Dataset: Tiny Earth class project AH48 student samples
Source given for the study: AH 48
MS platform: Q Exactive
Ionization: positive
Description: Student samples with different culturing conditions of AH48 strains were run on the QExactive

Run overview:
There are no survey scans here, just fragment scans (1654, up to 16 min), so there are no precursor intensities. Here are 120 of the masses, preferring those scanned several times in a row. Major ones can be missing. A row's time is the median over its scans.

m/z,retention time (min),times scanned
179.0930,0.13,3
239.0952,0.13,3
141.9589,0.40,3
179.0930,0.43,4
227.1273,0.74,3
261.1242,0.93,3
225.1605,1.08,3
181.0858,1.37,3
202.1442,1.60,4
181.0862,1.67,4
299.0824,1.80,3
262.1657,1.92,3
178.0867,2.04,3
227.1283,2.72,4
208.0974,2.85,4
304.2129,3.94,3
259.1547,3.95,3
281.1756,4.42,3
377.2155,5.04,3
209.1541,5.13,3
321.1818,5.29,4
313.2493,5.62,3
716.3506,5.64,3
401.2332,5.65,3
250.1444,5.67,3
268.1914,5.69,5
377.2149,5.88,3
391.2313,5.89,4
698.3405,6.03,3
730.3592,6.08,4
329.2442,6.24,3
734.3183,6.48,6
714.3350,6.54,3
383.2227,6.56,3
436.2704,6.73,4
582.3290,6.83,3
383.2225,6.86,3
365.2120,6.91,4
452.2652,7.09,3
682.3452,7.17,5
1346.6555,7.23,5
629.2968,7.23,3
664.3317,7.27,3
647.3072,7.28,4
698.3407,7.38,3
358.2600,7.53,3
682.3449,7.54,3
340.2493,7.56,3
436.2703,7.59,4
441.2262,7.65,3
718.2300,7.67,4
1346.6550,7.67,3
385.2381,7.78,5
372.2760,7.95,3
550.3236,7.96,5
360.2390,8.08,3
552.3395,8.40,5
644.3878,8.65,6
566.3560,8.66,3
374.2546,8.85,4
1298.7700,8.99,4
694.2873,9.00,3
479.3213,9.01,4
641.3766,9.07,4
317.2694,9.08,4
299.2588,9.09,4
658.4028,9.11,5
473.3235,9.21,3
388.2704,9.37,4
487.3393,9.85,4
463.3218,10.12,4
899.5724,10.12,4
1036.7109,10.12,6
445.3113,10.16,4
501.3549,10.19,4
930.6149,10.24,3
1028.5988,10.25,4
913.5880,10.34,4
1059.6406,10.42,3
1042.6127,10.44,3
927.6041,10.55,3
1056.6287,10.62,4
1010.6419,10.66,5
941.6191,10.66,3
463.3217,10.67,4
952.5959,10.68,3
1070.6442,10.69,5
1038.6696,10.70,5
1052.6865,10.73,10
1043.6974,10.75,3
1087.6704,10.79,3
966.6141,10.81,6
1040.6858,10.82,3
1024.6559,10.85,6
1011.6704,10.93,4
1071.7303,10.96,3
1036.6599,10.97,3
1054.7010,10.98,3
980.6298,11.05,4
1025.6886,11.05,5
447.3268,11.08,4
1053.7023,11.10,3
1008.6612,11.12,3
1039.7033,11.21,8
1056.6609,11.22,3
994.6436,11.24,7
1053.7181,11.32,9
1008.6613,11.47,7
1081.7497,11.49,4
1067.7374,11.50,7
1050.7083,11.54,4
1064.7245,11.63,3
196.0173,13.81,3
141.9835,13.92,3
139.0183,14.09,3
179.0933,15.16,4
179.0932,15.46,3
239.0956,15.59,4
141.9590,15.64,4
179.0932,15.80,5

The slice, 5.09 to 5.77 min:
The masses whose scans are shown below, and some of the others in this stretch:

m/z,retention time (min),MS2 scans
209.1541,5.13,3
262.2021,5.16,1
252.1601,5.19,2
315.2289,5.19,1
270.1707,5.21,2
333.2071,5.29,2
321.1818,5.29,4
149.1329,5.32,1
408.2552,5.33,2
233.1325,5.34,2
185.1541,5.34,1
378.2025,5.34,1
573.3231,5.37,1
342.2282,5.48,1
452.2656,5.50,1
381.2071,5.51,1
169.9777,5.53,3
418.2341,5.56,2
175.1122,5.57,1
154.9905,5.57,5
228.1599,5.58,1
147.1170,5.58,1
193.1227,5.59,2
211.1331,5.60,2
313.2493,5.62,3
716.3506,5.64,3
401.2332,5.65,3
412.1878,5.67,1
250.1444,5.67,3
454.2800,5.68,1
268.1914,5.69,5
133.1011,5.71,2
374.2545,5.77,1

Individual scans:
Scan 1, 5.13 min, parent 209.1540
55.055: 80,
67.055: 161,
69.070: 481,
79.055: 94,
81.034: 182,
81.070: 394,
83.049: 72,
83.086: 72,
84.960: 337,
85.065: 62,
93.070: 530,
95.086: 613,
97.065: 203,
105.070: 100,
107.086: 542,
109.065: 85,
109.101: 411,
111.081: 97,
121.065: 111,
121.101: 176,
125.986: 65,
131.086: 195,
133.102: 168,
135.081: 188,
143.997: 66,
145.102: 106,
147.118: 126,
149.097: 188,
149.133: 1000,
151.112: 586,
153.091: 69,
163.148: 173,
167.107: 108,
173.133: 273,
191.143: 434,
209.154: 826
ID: Composition C13H21O2+; not identified further. Estimated probability 1.00.
Peak formulas, by exact mass:
- 209.154 = precursor
- 191.143 = C13H19O+ loss of H2O
- 173.133 = C13H17+ loss of 2 H2O
- 167.107 = C10H15O2+ loss of C3H6
- 163.148 = C12H19+ loss of CH2O2
- 153.091 = C9H13O2+ loss of C4H8
- 151.112 = C10H15O+ loss of C3H6O
- 149.133 = C11H17+ loss of C2H4O2
- 149.097 = C10H13O+ loss of C3H8O
- 147.118 = C11H15+ loss of C2H6O2
- 145.102 = C11H13+
- 135.081 = C9H11O+ loss of C4H10O
- 133.102 = C10H13+ loss of C3H8O2
- 131.086 = C10H11+
- 121.101 = C9H13+ loss of C4H8O2
- 121.065 = C8H9O+ loss of C5H12O
- 111.081 = C7H11O+ loss of C6H10O
- 109.101 = C8H13+
- 109.065 = C7H9O+
- 107.086 = C8H11+
- 105.070 = C8H9+
- 97.065 = C6H9O+
- 95.086 = C7H11+
- 93.070 = C7H9+
- 85.065 = C5H9O+
- 83.086 = C6H11+
- 83.049 = C5H7O+
- 81.070 = C6H9+
- 81.034 = C5H5O+
- 79.055 = C6H7+
- 69.070 = C5H9+
- 67.055 = C5H7+
- 55.055 = C4H7+

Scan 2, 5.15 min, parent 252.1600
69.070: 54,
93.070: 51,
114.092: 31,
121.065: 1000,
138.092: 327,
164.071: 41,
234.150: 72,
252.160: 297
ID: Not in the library, but it fragments like 3-hydroxypentanoyl tyramine (CCC(O)CC(=O)NCCc1ccc(O)cc1) offset by +14.0157 = +CH2. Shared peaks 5, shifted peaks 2. So [M+H]+ of C14H21NO3. Likely change: one more CH2 (methylated form or homolog).
Peak formulas, by exact mass:
- 252.160 = precursor
- 234.150 = C14H20NO2+ loss of H2O
- 164.071 = C9H10NO2+ loss of C5H12O
- 138.092 = C8H12NO+
- 121.065 = C8H9O+
- 114.092 = C6H12NO+
- 93.070 = C7H9+
- 69.070 = C5H9+

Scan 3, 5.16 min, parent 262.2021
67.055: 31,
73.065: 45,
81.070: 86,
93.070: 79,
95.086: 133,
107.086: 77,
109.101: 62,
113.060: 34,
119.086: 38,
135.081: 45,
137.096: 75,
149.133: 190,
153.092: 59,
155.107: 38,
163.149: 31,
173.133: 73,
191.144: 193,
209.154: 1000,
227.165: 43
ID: Ion C13H28NO4+, likely [M+NH4]+ of C13H24O4; structure open. Estimated probability 0.97.
Peak formulas, by exact mass:
- 227.165 = C13H23O3+ loss of H2O + NH3
- 209.154 = C13H21O2+ loss of 2 H2O + NH3
- 191.144 = C13H19O+
- 173.133 = C13H17+
- 149.133 = C11H17+
- 137.096 = C9H13O+
- 135.081 = C9H11O+
- 109.101 = C8H13+
- 107.086 = C8H11+
- 95.086 = C7H11+
- 93.070 = C7H9+
- 81.070 = C6H9+
- 73.065 = C4H9O+

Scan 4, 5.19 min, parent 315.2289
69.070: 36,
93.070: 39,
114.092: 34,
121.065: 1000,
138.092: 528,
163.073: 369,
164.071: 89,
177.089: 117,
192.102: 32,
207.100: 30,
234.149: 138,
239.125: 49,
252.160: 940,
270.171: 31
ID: Small ions: 138.092 C8H12NO+, 121.065 C8H9O+. Tentative formulas, best first: C16H31N2O4+, score 0.27. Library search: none.

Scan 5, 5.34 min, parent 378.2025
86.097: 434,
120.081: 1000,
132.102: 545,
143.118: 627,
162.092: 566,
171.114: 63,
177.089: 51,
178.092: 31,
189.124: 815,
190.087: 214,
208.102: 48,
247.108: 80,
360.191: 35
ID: Ion C19H28N3O5+, likely [M+H]+ of C19H27N3O5; structure open. Estimated probability 1.00. Class: Polypeptides.
Candidates for C19H27N3O5 [M+H]+, with the chance of each:
- 0.19 CC(=O)NC(Cc1ccccc1)C(=O)NCC(=O)NC(CC(C)C)C(=O)O (in silico)
- 0.04 CCC(C)C(NC(=O)CNC(=O)C(Cc1ccccc1)NC(C)=O)C(=O)O (in silico)
- 0.77 something else
Peak formulas, by exact mass:
- 247.108 = C13H15N2O3+
- 190.087 = C11H12NO2+
- 189.124 = C8H17N2O3+
- 171.114 = C8H15N2O2+
- 162.092 = C10H12NO+
- 143.118 = C7H15N2O+
- 132.102 = C6H14NO2+
- 120.081 = C8H10N+
- 86.097 = C5H12N+

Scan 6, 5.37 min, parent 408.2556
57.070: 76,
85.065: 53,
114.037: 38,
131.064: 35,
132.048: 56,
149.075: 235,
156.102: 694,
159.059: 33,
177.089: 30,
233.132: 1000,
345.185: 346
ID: Small ions: 156.102 C8H14NO2+, 85.065 C5H9O+, 57.070 C4H9+. Tentative formulas, best first: C26H34NO3+, score 0.21. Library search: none.

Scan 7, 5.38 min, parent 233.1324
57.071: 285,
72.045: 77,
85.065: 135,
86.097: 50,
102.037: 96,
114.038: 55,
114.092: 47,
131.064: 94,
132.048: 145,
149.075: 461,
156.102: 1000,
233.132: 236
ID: Composition C10H21N2O2S+; not identified further. Estimated probability 1.00. Class: Carboxylic acids and derivatives.
Peak formulas, by exact mass:
- 233.132 = precursor
- 156.102 = C8H14NO2+ loss of C2H7NS
- 149.075 = C5H13N2OS+ loss of C5H8O
- 132.048 = C5H10NOS+
- 131.064 = C5H11N2S+
- 114.092 = C6H12NO+
- 114.038 = C5H8NS+
- 102.037 = C4H8NS+
- 86.097 = C5H12N+
- 85.065 = C5H9O+
- 72.045 = C3H6NO+
- 57.071 = C4H9+

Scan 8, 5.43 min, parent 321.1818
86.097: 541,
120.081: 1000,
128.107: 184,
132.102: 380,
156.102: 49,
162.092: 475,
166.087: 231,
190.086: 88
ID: Ion C17H25N2O4+, likely [M+H]+ of C17H24N2O4; structure open. Estimated probability 0.99. Class: Carboxylic acids and derivatives.
Candidates for C17H24N2O4 [M+H]+, with the chance of each:
- 0.45 CC(=O)NC(Cc1ccccc1)C(=O)NC(CC(C)C)C(=O)O
- 0.09 CC(=O)NC(CC(C)C)C(=O)NC(Cc1ccccc1)C(=O)O
- 0.46 something else
Peak formulas, by exact mass:
- 190.086 = C11H12NO2+
- 166.087 = C9H12NO2+
- 162.092 = C10H12NO+
- 156.102 = C8H14NO2+
- 132.102 = C6H14NO2+
- 128.107 = C7H14NO+
- 120.081 = C8H10N+
- 86.097 = C5H12N+

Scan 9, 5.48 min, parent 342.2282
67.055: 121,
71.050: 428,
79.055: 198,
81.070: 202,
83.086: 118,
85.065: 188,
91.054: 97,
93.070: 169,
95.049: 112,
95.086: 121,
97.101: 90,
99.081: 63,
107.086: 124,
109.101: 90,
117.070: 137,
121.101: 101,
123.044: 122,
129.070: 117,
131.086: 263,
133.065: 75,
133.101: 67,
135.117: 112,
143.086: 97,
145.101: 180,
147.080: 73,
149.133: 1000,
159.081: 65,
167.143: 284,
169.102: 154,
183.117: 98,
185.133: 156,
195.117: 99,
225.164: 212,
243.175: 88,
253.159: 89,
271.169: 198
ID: Best ion formula, uncertain: C18H32NO5+. Estimated probability 0.88.
Peak formulas, by exact mass:
- 271.169 = C18H23O2+
- 253.159 = C18H21O+
- 243.175 = C17H23O+
- 225.164 = C17H21+
- 195.117 = C15H15+
- 185.133 = C14H17+
- 183.117 = C14H15+
- 169.102 = C13H13+
- 167.143 = C11H19O+
- 159.081 = C11H11O+
- 149.133 = C11H17+
- 147.080 = C10H11O+
- 145.101 = C11H13+
- 143.086 = C11H11+
- 135.117 = C10H15+
- 133.101 = C10H13+
- 133.065 = C9H9O+
- 131.086 = C10H11+
- 129.070 = C10H9+
- 123.044 = C7H7O2+
- 121.101 = C9H13+
- 117.070 = C9H9+
- 109.101 = C8H13+
- 107.086 = C8H11+
- 99.081 = C6H11O+
- 97.101 = C7H13+
- 95.086 = C7H11+
- 95.049 = C6H7O+
- 93.070 = C7H9+
- 91.054 = C7H7+
- 85.065 = C5H9O+
- 83.086 = C6H11+
- 81.070 = C6H9+
- 79.055 = C6H7+
- 71.050 = C4H7O+
- 67.055 = C5H7+

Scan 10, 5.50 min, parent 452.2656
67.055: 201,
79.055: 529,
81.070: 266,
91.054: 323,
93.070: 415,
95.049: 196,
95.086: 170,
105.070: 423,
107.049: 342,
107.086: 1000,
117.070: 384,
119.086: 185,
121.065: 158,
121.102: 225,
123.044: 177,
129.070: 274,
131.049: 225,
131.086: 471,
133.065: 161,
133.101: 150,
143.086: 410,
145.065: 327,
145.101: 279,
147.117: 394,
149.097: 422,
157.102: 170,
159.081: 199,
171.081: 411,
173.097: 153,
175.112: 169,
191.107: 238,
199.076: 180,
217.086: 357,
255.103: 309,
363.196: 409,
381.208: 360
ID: Best ion formula, uncertain: C24H38NO7+. Estimated probability 0.87.
Peak formulas, by exact mass:
- 381.208 = C24H29O4+
- 363.196 = C24H27O3+
- 217.086 = C13H13O3+
- 199.076 = C13H11O2+
- 191.107 = C12H15O2+
- 175.112 = C12H15O+
- 173.097 = C12H13O+
- 171.081 = C12H11O+
- 159.081 = C11H11O+
- 157.102 = C12H13+
- 149.097 = C10H13O+
- 147.117 = C11H15+
- 145.101 = C11H13+
- 145.065 = C10H9O+
- 143.086 = C11H11+
- 133.101 = C10H13+
- 133.065 = C9H9O+
- 131.086 = C10H11+
- 131.049 = C9H7O+
- 129.070 = C10H9+
- 123.044 = C7H7O2+
- 121.102 = C9H13+
- 121.065 = C8H9O+
- 119.086 = C9H11+
- 117.070 = C9H9+
- 107.086 = C8H11+
- 107.049 = C7H7O+
- 105.070 = C8H9+
- 95.086 = C7H11+
- 95.049 = C6H7O+
- 93.070 = C7H9+
- 91.054 = C7H7+
- 81.070 = C6H9+
- 79.055 = C6H7+
- 67.055 = C5H7+

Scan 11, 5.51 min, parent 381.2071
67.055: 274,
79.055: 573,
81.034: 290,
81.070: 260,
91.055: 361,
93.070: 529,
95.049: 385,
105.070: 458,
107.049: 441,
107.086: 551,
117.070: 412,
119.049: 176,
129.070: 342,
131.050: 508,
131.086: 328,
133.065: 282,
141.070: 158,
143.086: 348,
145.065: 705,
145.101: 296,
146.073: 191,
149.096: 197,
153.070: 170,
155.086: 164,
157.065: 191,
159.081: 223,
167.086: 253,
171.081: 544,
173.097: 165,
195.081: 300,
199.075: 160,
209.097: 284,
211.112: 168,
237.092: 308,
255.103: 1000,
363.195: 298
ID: Composition C24H29O4+; not identified further. Estimated probability 1.00.
Peak formulas, by exact mass:
- 363.195 = C24H27O3+ loss of H2O
- 255.103 = C16H15O3+
- 237.092 = C16H13O2+
- 211.112 = C15H15O+
- 209.097 = C15H13O+
- 199.075 = C13H11O2+
- 195.081 = C14H11O+
- 173.097 = C12H13O+
- 171.081 = C12H11O+
- 167.086 = C13H11+
- 159.081 = C11H11O+
- 157.065 = C11H9O+
- 155.086 = C12H11+
- 153.070 = C12H9+
- 149.096 = C10H13O+
- 146.073 = C10H10O+•
- 145.101 = C11H13+
- 145.065 = C10H9O+
- 143.086 = C11H11+
- 141.070 = C11H9+
- 133.065 = C9H9O+
- 131.086 = C10H11+
- 131.050 = C9H7O+
- 129.070 = C10H9+
- 119.049 = C8H7O+
- 117.070 = C9H9+
- 107.086 = C8H11+
- 107.049 = C7H7O+
- 105.070 = C8H9+
- 95.049 = C6H7O+
- 93.070 = C7H9+
- 91.055 = C7H7+
- 81.070 = C6H9+
- 81.034 = C5H5O+
- 79.055 = C6H7+
- 67.055 = C5H7+

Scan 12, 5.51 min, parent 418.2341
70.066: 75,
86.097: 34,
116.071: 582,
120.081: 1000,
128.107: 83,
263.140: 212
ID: Ion C22H32N3O5+, likely [M+H]+ of C22H31N3O5; structure open. Estimated probability 1.00.
Candidates for C22H31N3O5 [M+H]+, with the chance of each:
- 0.11 CCC(C)C(NC(C)=O)C(=O)NC(Cc1ccccc1)C(=O)N1CCCC1C(=O)O (in silico)
- 0.10 CC(=O)NC(CC(C)C)C(=O)NC(Cc1ccccc1)C(=O)N1CCCC1C(=O)O (in silico)
- 0.79 something else
Peak formulas, by exact mass:
- 263.140 = C14H19N2O3+
- 128.107 = C7H14NO+
- 120.081 = C8H10N+
- 116.071 = C5H10NO2+
- 70.066 = C4H8N+

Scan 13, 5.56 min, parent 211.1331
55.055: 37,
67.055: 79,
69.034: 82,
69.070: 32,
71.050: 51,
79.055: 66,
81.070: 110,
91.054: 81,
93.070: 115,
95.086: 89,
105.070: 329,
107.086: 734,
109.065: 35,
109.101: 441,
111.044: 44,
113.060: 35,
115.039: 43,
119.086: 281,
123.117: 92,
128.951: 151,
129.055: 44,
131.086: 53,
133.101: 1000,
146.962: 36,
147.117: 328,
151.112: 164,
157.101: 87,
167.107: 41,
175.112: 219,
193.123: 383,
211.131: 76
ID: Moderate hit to Jasmonic acid, CCC=CCC1C(=O)CCC1CC(=O)O; C12H18O3 as [M+H]+. The formula is firmer than the structure. (Lipids and lipid-like molecules > Fatty Acyls).
Peak formulas, by exact mass:
- 211.131 = precursor
- 193.123 = C12H17O2+ loss of H2O
- 175.112 = C12H15O+ loss of 2 H2O
- 157.101 = C12H13+ loss of 3 H2O
- 151.112 = C10H15O+ loss of C2H4O2
- 147.117 = C11H15+ loss of CH2O2 + H2O
- 133.101 = C10H13+ loss of C2H6O3
- 131.086 = C10H11+
- 123.117 = C9H15+ loss of C3H4O3
- 119.086 = C9H11+ loss of C3H8O3
- 113.060 = C6H9O2+ loss of C6H10O
- 109.101 = C8H13+
- 109.065 = C7H9O+
- 107.086 = C8H11+
- 105.070 = C8H9+
- 95.086 = C7H11+
- 93.070 = C7H9+
- 91.054 = C7H7+
- 81.070 = C6H9+
- 79.055 = C6H7+
- 71.050 = C4H7O+
- 69.070 = C5H9+
- 67.055 = C5H7+
- 55.055 = C4H7+

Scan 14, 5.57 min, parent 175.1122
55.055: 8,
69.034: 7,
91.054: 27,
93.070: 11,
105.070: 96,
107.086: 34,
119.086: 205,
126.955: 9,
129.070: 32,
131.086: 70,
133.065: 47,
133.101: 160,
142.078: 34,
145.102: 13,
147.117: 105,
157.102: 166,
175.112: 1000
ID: Comes out with scan 13, and the two masses fit one molecule, C12H18O3, as [M+H]+ there and [M+H-2H2O]+ here. So this ion is probably C12H15O+.
Peak formulas, by exact mass:
- 175.112 = precursor
- 157.102 = C12H13+ loss of H2O
- 147.117 = C11H15+ loss of CO
- 145.102 = C11H13+ loss of CH2O
- 142.078 = C11H10+•
- 133.101 = C10H13+ loss of C2H2O
- 133.065 = C9H9O+ loss of C3H6
- 131.086 = C10H11+ loss of C2H4O
- 129.070 = C10H9+ loss of C2H6O
- 119.086 = C9H11+ loss of C3H4O
- 107.086 = C8H11+ loss of C4H4O
- 105.070 = C8H9+ loss of C4H6O
- 93.070 = C7H9+ loss of C5H6O
- 91.054 = C7H7+ loss of C5H8O

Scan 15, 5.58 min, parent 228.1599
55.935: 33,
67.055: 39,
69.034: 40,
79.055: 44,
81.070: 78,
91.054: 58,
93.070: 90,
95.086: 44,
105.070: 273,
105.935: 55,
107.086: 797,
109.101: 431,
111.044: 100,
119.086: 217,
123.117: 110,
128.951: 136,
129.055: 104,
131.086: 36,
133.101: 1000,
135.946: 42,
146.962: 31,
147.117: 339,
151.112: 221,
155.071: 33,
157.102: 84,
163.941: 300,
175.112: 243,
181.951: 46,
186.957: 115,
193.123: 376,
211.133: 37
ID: Comes out with scan 13, and together they fit one molecule, C12H18O3, as [M+H]+ there and [M+NH4]+ here. The ion is then C12H22NO3+.
Peak formulas, by exact mass:
- 193.123 = C12H17O2+ loss of H2O + NH3
- 175.112 = C12H15O+ loss of 2 H2O + NH3
- 157.102 = C12H13+
- 151.112 = C10H15O+ loss of C2H7NO2
- 147.117 = C11H15+
- 133.101 = C10H13+
- 129.055 = C6H9O3+ loss of C6H13N
- 123.117 = C9H15+
- 119.086 = C9H11+
- 111.044 = C6H7O2+
- 109.101 = C8H13+
- 107.086 = C8H11+
- 105.070 = C8H9+
- 95.086 = C7H11+
- 93.070 = C7H9+
- 91.054 = C7H7+
- 81.070 = C6H9+
- 79.055 = C6H7+

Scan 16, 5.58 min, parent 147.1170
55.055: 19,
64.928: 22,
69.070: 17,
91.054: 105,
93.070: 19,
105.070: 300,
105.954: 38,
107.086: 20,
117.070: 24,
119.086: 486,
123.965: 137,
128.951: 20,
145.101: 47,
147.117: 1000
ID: Composition C11H15+; not identified further. Estimated probability 1.00.
Peak formulas, by exact mass:
- 147.117 = precursor
- 119.086 = C9H11+ loss of C2H4
- 117.070 = C9H9+ loss of C2H6
- 107.086 = C8H11+ loss of C3H4
- 105.070 = C8H9+ loss of C3H6
- 91.054 = C7H7+ loss of C4H8

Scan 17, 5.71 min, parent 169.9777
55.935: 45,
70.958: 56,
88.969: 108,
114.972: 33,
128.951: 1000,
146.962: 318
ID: Reads as inorganic or metal-containing ion. Estimated probability 0.80.

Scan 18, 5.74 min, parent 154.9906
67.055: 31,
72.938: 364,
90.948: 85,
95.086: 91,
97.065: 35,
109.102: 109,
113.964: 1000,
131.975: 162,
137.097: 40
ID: Reads as inorganic or metal-containing ion. Estimated probability 0.80.

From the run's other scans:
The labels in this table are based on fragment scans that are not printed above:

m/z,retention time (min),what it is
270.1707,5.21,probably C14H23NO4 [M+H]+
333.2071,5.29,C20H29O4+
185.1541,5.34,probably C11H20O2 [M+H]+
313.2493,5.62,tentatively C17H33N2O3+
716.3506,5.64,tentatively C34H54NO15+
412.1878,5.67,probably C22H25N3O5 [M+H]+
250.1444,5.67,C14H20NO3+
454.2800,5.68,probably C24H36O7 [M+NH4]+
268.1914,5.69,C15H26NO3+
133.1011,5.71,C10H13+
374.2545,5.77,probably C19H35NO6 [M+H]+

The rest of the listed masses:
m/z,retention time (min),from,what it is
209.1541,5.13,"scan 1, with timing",probably [M+H-2H2O]+ of the molecule that gives 262.2021 (C13H24O4)
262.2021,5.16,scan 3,probably C13H24O4 [M+NH4]+
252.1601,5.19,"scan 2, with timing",probably [M+H-H2O]+ of the molecule that gives 270.1707 (C14H23NO4)
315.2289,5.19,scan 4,not assigned
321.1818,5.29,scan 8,probably C17H24N2O4 [M+H]+
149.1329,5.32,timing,probably [M+H-2H2O]+ of the molecule that gives 185.1541 (C11H20O2)
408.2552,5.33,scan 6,not assigned
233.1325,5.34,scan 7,C10H21N2O2S+
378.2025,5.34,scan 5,probably C19H27N3O5 [M+H]+
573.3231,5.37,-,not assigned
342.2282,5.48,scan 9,tentatively C18H32NO5+
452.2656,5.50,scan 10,tentatively C24H38NO7+
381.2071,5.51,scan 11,C24H29O4+
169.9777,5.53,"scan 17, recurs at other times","probably an inorganic or metal-containing ion (perhaps background, or a peak's tail)"
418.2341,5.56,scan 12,probably C22H31N3O5 [M+H]+
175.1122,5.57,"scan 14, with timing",probably [M+H-2H2O]+ of the molecule that gives 211.1331 (tentatively Jasmonic acid or an isomer)
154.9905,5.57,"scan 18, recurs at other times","probably an inorganic or metal-containing ion (perhaps background, or a peak's tail)"
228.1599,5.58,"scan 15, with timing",probably [M+NH4]+ of the molecule that gives 211.1331 (tentatively Jasmonic acid or an isomer)
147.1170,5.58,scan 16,C11H15+
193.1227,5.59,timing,probably [M+H-H2O]+ of the molecule that gives 211.1331 (tentatively Jasmonic acid or an isomer)
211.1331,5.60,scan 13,"tentatively Jasmonic acid or an isomer, C12H18O3 [M+H]+"
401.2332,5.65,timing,probably [M+H-2H2O]+ of the molecule that gives 454.2800 (C24H36O7)

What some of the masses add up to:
- At 5.16 min, 2 masses probably come from one molecule, C13H24O4: 262.2021 [M+NH4]+ and 209.1541 [M+H-2H2O]+.
- At 5.21 min, 2 masses probably come from one molecule, C14H23NO4: 270.1707 [M+H]+ and 252.1601 [M+H-H2O]+.
- At 5.34 min, 2 masses probably come from one molecule, C11H20O2: 185.1541 [M+H]+ and 149.1329 [M+H-2H2O]+.
- At 5.60 min, 4 masses probably come from one molecule, tentatively Jasmonic acid or an isomer (C12H18O3): 211.1331 [M+H]+, 228.1599 [M+NH4]+, 193.1227 [M+H-H2O]+ and 175.1122 [M+H-2H2O]+.
- At 5.68 min, 2 masses probably come from one molecule, C24H36O7: 454.2800 [M+NH4]+ and 401.2332 [M+H-2H2O]+.